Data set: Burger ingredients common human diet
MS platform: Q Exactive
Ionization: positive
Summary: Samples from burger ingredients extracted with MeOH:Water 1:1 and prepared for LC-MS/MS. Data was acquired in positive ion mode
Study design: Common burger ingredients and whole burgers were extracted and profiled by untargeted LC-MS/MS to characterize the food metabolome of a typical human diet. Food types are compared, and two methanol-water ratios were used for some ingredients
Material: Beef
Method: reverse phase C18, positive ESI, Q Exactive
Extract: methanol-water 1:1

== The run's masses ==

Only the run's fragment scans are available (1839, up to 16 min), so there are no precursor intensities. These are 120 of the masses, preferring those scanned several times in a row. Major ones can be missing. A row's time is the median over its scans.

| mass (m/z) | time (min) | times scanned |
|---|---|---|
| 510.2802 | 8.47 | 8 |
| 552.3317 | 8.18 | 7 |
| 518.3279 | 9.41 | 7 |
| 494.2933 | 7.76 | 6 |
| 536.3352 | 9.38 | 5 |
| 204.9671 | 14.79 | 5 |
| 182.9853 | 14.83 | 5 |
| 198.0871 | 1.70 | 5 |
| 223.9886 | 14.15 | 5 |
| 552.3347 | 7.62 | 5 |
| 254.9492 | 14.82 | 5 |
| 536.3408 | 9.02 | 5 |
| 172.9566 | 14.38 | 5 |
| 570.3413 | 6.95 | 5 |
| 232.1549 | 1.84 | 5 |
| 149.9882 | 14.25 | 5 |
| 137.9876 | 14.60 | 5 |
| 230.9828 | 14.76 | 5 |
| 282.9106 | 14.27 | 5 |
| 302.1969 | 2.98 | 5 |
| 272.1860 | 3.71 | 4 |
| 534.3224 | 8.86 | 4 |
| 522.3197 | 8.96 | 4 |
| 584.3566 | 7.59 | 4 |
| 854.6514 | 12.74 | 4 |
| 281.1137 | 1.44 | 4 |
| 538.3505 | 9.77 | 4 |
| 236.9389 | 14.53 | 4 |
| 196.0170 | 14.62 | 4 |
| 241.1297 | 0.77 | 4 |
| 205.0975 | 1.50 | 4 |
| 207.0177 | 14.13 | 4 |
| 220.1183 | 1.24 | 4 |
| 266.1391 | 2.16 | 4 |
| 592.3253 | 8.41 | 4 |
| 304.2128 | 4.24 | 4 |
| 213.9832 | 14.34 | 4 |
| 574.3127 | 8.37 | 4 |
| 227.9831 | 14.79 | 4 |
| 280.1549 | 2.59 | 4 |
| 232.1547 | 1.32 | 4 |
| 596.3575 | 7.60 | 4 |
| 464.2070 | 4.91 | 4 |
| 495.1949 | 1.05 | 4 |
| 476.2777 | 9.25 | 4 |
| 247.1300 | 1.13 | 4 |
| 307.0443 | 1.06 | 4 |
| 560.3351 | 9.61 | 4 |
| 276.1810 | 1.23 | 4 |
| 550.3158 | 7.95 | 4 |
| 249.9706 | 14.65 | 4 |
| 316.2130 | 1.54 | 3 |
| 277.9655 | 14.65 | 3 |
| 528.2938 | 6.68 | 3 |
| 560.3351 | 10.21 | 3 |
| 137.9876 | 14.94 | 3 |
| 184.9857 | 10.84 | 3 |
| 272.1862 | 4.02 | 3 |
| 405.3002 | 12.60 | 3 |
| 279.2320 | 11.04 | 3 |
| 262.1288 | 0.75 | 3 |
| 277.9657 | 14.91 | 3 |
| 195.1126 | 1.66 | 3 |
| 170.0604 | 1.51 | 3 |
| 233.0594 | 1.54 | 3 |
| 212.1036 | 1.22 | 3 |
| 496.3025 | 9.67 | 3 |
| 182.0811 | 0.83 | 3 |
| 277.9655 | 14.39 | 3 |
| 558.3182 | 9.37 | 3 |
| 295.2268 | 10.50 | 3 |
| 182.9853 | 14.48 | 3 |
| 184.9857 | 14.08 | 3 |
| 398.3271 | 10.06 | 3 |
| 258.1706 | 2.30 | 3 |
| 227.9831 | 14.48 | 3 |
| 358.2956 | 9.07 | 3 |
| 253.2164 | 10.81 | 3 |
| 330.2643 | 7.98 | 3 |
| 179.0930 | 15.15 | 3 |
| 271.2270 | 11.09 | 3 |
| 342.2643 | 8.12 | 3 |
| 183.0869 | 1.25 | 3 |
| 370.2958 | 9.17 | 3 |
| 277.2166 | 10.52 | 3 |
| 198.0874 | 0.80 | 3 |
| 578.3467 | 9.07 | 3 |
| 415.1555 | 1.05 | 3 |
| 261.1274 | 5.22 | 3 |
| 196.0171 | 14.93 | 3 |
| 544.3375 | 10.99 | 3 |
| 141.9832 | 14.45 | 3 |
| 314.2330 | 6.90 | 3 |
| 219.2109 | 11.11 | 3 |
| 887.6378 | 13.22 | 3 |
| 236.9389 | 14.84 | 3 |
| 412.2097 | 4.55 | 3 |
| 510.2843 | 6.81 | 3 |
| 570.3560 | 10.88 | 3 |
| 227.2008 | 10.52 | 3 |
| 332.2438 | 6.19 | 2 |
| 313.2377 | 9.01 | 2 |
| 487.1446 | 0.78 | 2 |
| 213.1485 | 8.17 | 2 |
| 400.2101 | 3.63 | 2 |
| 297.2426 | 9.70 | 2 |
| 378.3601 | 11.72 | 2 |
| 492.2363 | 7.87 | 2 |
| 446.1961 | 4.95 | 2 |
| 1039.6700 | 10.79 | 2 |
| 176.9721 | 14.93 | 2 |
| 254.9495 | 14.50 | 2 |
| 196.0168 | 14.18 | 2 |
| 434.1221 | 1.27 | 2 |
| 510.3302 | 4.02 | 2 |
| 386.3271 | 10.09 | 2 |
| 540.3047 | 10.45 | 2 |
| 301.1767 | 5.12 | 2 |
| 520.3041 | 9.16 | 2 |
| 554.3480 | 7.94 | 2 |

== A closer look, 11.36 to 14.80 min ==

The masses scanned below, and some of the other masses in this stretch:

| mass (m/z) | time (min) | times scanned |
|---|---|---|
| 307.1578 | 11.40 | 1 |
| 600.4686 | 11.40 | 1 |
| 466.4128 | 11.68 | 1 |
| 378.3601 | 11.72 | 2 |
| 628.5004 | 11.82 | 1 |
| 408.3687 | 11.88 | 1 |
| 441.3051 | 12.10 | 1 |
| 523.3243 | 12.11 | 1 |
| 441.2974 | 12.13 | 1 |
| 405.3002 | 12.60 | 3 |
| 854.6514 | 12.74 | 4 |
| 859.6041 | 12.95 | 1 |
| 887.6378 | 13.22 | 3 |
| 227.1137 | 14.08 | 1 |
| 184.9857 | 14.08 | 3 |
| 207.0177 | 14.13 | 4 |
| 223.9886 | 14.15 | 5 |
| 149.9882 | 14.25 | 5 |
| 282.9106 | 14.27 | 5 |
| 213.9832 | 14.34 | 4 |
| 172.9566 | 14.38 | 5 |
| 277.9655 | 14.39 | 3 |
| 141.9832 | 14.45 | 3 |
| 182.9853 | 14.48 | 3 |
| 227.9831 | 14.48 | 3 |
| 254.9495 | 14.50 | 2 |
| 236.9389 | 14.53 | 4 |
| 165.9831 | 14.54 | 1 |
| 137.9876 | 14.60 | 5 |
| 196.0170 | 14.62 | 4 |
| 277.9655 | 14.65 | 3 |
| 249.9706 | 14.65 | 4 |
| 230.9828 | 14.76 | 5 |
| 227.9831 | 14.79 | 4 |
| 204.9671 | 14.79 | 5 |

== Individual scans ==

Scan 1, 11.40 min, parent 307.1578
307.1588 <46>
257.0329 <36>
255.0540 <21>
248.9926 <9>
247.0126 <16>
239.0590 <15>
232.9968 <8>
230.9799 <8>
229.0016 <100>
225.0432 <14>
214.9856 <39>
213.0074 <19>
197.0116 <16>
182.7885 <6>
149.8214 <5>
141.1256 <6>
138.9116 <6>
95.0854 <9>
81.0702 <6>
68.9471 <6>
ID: Low-mass fragments fit 95.0854 C7H11+, 81.0702 C6H9+.

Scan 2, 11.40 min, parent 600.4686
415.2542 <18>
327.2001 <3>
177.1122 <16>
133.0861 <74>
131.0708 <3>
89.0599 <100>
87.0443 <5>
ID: Likely Polidocanol, CCCCCCCCCCCCOCCOCCOCCOCCOCCOCCOCCOCCOCCO or a close isomer (C30H62O10, [M+NH4]+). Class: Organooxygen compounds.
Fragment ions:
- 415.2542: C18H39O10+
- 177.1122: C8H17O4+
- 133.0861: C6H13O3+
- 89.0599: C4H9O2+
- 87.0443: C4H7O2+

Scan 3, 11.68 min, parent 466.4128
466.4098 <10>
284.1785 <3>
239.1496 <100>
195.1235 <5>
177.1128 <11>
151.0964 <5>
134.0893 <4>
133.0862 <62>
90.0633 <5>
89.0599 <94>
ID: Likely formula C25H52O6 ([M+NH4]+, ion C25H56NO6+).
Chance of each structure for C25H52O6 [M+NH4]+:
- CCCCCCCCCCCCCCCOCCOCCOCCOCCOCCO, p=0.29
- CCCCCCCCCCCCCC(C)OCCOCCOCCOCCOCCO (in silico), p=0.06
- something else, p=0.65
Fragment ions:
- 466.4098: precursor
- 239.1496: C10H23O6+
- 195.1235: C8H19O5+
- 151.0964: C6H15O4+

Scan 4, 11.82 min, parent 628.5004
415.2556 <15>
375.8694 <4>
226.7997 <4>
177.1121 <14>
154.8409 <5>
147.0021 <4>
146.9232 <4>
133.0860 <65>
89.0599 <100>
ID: [M+NH4]+ of C32H66O10; a weak lead is CCCCCCCCCCCCCCOCCOCCOCCOCCOCCOCCOCCOCCOCCO or something close to it. Class: Organooxygen compounds.
Fragment ions:
- 415.2556: C18H39O10+
- 177.1121: C8H17O4+
- 133.0860: C6H13O3+
- 89.0599: C4H9O2+

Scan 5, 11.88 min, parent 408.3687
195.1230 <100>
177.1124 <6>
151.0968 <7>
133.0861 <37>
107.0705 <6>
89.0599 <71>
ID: [M+NH4]+ of C22H46O5; a weak lead is 2-[2-[2-(2-tetradecoxyethoxy)ethoxy]ethoxy]ethanol, CCCCCCCCCCCCCCOCCOCCOCCOCCO or something close to it. Class: Organooxygen compounds.
Fragment ions:
- 195.1230: C8H19O5+
- 151.0968: C6H15O4+
- 107.0705: C4H11O3+

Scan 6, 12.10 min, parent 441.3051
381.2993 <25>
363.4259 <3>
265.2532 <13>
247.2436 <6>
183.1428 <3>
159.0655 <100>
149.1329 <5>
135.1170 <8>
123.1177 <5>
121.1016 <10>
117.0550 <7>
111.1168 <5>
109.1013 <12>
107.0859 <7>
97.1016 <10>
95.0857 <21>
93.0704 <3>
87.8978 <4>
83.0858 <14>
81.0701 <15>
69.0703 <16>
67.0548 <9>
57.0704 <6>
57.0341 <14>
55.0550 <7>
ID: Low-mass fragments fit 159.0655 C7H11O4+, 149.1329 C11H17+, 135.1170 C10H15+, 121.1016 C9H13+, 117.0550 C5H9O3+, 109.1013 C8H13+, 107.0859 C8H11+, 97.1016 C7H13+, 95.0857 C7H11+, 83.0858 C6H11+, 81.0701 C6H9+, 69.0703 C5H9+, 67.0548 C5H7+, 57.0704 C4H9+, 57.0341 C3H5O+. Ranked ion formulas (unconfirmed): C21H45O9+, score 0.19.

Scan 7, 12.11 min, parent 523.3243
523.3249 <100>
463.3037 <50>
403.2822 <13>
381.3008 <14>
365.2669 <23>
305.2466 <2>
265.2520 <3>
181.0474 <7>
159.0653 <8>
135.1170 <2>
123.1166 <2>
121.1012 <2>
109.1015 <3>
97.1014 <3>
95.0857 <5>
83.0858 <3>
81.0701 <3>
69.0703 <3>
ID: Likely formula C27H48O8 ([M+Na]+, ion C27H48NaO8+).
Fragment ions:
- 523.3249: precursor
- 463.3037: C25H44NaO6+ (loss of C2H4O2)
- 403.2822: C23H40NaO4+
- 381.3008: C23H41O4+
- 365.2669: C20H38NaO4+
- 305.2466: C18H34NaO2+
- 265.2520: C18H33O+
- 181.0474: C7H10NaO4+
- 159.0653: C7H11O4+
- 109.1015: C8H13+
- 97.1014: C7H13+
- 95.0857: C7H11+
- 83.0858: C6H11+
- 81.0701: C6H9+
- 69.0703: C5H9+

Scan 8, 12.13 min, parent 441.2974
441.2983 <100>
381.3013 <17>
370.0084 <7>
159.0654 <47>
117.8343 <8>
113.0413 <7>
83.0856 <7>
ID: [M+Na]+ of C26H42O4; a weak lead is Diisononyl phthalate, CC(C)CCCCCCOC(=O)c1ccccc1C(=O)OCCCCCCC(C)C or something close to it. Class: Benzene and substituted derivatives. This ion alone may not settle the call.
Fragment ions:
- 441.2983: precursor
- 381.3013: C23H41O4+ (loss of C3HNa)
- 159.0654: C7H11O4+
- 83.0856: C6H11+

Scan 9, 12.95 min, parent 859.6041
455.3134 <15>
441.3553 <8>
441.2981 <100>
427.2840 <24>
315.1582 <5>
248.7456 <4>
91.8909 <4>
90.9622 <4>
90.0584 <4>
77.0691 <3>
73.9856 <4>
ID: Best ion formula, uncertain: C52H84NaO8+.
Fragment ions:
- 455.3134: C27H44NaO4+
- 441.3553: C24H50NaO5+
- 441.2981: C26H42NaO4+
- 315.1582: C17H24NaO4+

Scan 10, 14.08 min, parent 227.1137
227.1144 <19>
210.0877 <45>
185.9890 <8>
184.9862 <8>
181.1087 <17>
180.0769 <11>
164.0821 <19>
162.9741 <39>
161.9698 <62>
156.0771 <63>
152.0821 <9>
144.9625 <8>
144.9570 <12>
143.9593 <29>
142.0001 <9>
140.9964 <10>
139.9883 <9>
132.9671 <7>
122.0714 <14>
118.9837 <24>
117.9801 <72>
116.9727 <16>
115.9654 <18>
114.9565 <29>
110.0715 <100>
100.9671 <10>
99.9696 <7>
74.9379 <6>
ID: [M+H]+ of C9H14N4O3, probably Carnosine, NCCC(=O)NC(Cc1cnc[nH]1)C(=O)O. Much of the strong signal is not assigned to this ion.

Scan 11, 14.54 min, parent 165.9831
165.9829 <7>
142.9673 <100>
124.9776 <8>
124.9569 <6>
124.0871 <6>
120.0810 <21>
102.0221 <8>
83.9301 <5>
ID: Likely iron adduct ion: FeC5H6N2O+.

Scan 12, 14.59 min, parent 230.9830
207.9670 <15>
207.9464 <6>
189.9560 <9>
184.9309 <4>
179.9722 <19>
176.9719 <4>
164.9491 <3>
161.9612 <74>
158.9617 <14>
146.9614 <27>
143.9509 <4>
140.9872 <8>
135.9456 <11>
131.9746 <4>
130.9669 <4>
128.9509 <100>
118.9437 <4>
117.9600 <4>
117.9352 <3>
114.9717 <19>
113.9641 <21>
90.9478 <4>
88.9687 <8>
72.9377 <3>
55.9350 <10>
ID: Likely inorganic or metal-containing ion.

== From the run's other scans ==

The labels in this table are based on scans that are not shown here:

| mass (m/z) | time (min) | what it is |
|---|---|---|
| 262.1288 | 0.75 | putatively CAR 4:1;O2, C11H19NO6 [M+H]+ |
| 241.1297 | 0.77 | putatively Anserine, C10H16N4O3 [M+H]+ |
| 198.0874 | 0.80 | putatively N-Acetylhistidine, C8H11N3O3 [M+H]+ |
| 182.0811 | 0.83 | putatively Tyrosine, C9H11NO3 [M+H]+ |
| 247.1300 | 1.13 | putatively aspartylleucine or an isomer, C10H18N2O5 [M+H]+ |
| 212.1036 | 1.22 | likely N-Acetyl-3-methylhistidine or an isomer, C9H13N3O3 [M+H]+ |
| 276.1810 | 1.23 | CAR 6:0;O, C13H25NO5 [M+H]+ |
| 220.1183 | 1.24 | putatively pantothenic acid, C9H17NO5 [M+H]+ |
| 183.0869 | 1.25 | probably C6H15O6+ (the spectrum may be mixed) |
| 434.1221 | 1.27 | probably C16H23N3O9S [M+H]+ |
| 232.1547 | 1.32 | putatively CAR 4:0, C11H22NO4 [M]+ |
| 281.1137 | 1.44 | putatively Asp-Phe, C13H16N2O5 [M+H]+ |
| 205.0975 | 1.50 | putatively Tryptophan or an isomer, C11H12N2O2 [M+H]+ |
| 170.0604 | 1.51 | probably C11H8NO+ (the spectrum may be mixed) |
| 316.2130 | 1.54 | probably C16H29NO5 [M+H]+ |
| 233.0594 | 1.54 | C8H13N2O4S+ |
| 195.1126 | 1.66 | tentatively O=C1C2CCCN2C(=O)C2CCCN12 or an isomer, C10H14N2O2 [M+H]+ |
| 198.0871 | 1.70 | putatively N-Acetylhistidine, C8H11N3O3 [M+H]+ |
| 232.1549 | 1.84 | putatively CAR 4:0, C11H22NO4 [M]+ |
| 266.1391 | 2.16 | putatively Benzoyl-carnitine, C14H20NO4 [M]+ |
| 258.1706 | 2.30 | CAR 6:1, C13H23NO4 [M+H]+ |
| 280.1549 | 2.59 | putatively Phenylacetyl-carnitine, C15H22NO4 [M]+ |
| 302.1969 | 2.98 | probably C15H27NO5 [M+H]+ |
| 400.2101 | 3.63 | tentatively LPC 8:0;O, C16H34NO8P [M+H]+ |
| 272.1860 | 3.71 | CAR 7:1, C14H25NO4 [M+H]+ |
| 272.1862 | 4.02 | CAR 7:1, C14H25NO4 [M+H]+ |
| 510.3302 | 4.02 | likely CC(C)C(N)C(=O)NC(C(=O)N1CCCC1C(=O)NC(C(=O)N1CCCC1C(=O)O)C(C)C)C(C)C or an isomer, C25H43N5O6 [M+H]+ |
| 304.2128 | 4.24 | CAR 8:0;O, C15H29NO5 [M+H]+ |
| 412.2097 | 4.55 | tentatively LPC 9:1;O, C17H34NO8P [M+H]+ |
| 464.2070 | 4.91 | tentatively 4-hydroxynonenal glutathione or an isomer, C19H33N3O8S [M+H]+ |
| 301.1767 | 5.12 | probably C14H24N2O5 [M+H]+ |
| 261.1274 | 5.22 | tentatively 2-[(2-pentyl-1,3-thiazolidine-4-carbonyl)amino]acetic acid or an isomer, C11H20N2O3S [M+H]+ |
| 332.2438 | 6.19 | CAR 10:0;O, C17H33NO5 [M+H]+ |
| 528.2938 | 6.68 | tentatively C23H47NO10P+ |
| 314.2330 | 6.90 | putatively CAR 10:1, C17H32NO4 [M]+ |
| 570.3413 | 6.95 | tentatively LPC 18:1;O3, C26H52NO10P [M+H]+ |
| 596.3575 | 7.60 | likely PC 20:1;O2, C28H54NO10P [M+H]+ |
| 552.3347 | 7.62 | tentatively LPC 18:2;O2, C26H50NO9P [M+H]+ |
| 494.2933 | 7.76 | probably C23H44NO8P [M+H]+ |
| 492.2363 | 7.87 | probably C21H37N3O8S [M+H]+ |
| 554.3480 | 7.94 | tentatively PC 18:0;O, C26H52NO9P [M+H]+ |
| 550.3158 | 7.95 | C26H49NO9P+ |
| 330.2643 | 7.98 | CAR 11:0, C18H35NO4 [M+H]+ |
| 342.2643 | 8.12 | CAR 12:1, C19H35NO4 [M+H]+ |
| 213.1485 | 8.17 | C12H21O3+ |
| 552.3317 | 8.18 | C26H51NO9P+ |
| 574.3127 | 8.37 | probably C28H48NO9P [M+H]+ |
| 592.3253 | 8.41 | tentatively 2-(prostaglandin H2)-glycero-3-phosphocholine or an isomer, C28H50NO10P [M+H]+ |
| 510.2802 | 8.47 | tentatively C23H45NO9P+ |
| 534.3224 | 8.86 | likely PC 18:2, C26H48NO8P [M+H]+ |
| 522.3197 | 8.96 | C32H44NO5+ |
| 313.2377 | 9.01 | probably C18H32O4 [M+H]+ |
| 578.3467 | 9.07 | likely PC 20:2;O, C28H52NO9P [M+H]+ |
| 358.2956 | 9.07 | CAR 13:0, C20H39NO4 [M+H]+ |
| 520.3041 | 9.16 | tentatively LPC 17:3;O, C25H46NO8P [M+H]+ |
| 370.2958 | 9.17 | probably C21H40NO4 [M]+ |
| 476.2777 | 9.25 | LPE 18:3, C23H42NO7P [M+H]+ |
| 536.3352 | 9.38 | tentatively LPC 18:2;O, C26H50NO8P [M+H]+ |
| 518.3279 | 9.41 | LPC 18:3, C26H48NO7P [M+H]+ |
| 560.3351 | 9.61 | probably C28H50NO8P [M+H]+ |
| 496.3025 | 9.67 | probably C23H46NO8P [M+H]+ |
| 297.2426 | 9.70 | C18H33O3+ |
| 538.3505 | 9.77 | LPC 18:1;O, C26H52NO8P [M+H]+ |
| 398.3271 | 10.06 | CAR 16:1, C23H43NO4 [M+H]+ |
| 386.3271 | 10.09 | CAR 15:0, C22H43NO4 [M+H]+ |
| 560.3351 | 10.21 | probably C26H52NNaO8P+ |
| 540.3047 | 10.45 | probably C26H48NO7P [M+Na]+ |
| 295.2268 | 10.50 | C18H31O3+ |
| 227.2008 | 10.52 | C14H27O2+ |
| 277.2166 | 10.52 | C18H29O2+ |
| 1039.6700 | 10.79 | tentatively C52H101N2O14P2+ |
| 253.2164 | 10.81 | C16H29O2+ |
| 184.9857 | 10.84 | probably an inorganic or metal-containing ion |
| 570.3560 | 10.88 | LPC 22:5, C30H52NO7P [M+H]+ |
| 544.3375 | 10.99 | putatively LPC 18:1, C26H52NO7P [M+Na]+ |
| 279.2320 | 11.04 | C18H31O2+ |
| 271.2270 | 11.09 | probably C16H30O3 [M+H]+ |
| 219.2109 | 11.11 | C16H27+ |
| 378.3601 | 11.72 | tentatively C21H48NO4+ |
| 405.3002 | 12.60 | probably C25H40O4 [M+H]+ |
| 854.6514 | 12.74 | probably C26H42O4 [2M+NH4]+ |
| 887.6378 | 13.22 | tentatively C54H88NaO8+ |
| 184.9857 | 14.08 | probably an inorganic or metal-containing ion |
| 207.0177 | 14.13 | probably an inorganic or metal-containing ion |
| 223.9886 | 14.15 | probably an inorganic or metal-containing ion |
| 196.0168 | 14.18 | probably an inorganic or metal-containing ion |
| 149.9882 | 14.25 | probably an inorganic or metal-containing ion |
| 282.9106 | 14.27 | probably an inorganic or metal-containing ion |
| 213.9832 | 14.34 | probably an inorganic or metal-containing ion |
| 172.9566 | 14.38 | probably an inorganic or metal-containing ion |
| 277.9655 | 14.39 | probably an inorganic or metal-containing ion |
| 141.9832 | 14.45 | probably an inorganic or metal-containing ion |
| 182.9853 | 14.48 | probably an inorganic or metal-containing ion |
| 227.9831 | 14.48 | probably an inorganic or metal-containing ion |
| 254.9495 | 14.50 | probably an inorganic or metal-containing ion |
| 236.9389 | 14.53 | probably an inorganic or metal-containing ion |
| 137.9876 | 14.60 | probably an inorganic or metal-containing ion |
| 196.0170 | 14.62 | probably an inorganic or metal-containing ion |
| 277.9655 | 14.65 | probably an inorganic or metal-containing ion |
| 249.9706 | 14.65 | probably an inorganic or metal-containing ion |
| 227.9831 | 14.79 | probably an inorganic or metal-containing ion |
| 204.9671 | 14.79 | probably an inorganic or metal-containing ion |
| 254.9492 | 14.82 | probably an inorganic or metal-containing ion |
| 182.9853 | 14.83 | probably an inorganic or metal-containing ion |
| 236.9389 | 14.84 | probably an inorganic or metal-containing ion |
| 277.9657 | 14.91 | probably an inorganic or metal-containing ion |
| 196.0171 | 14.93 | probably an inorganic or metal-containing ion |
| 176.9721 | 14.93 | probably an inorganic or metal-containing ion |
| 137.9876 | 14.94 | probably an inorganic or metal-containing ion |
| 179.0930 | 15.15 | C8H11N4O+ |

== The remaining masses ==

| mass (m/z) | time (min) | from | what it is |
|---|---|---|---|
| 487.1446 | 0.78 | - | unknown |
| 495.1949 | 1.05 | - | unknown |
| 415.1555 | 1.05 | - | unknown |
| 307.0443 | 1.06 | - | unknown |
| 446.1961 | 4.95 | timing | probably [M+H-H2O]+ of the molecule that gives 464.2070 (tentatively 4-hydroxynonenal glutathione or an isomer) |
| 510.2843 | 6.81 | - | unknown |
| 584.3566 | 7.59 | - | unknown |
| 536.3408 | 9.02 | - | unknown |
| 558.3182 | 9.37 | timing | probably [M+Na]+ of the molecule that gives 536.3352 (tentatively LPC 18:2;O) |
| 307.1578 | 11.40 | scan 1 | unknown |
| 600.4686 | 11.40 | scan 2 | likely Polidocanol or an isomer, C30H62O10 [M+NH4]+, usually a lab contaminant |
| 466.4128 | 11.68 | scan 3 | probably C25H52O6 [M+NH4]+ |
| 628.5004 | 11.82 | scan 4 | tentatively CCCCCCCCCCCCCCOCCOCCOCCOCCOCCOCCOCCOCCOCCO or an isomer, C32H66O10 [M+NH4]+, usually a lab contaminant |
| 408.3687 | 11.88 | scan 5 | tentatively 2-[2-[2-(2-tetradecoxyethoxy)ethoxy]ethoxy]ethanol or an isomer, C22H46O5 [M+NH4]+, usually a lab contaminant |
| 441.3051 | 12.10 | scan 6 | unknown |
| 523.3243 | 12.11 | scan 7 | probably C27H48O8 [M+Na]+ |
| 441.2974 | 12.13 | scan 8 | tentatively Diisononyl phthalate or an isomer, C26H42O4 [M+Na]+, usually a lab contaminant |
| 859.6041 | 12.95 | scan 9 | tentatively C52H84NaO8+ |
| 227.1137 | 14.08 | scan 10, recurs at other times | likely Carnosine, C9H14N4O3 [M+H]+ (the spectrum may be mixed) (perhaps background, or a peak's tail) |
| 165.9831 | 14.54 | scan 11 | probably an iron adduct ion |
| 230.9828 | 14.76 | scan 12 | probably an inorganic or metal-containing ion |

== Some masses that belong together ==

- At 4.91 min, 2 masses probably come from one molecule, tentatively 4-hydroxynonenal glutathione or an isomer (C19H33N3O8S): 464.2070 [M+H]+ and 446.1961 [M+H-H2O]+.
- At 9.38 min, 2 masses probably come from one molecule, tentatively LPC 18:2;O (C26H50NO8P): 536.3352 [M+H]+ and 558.3182 [M+Na]+.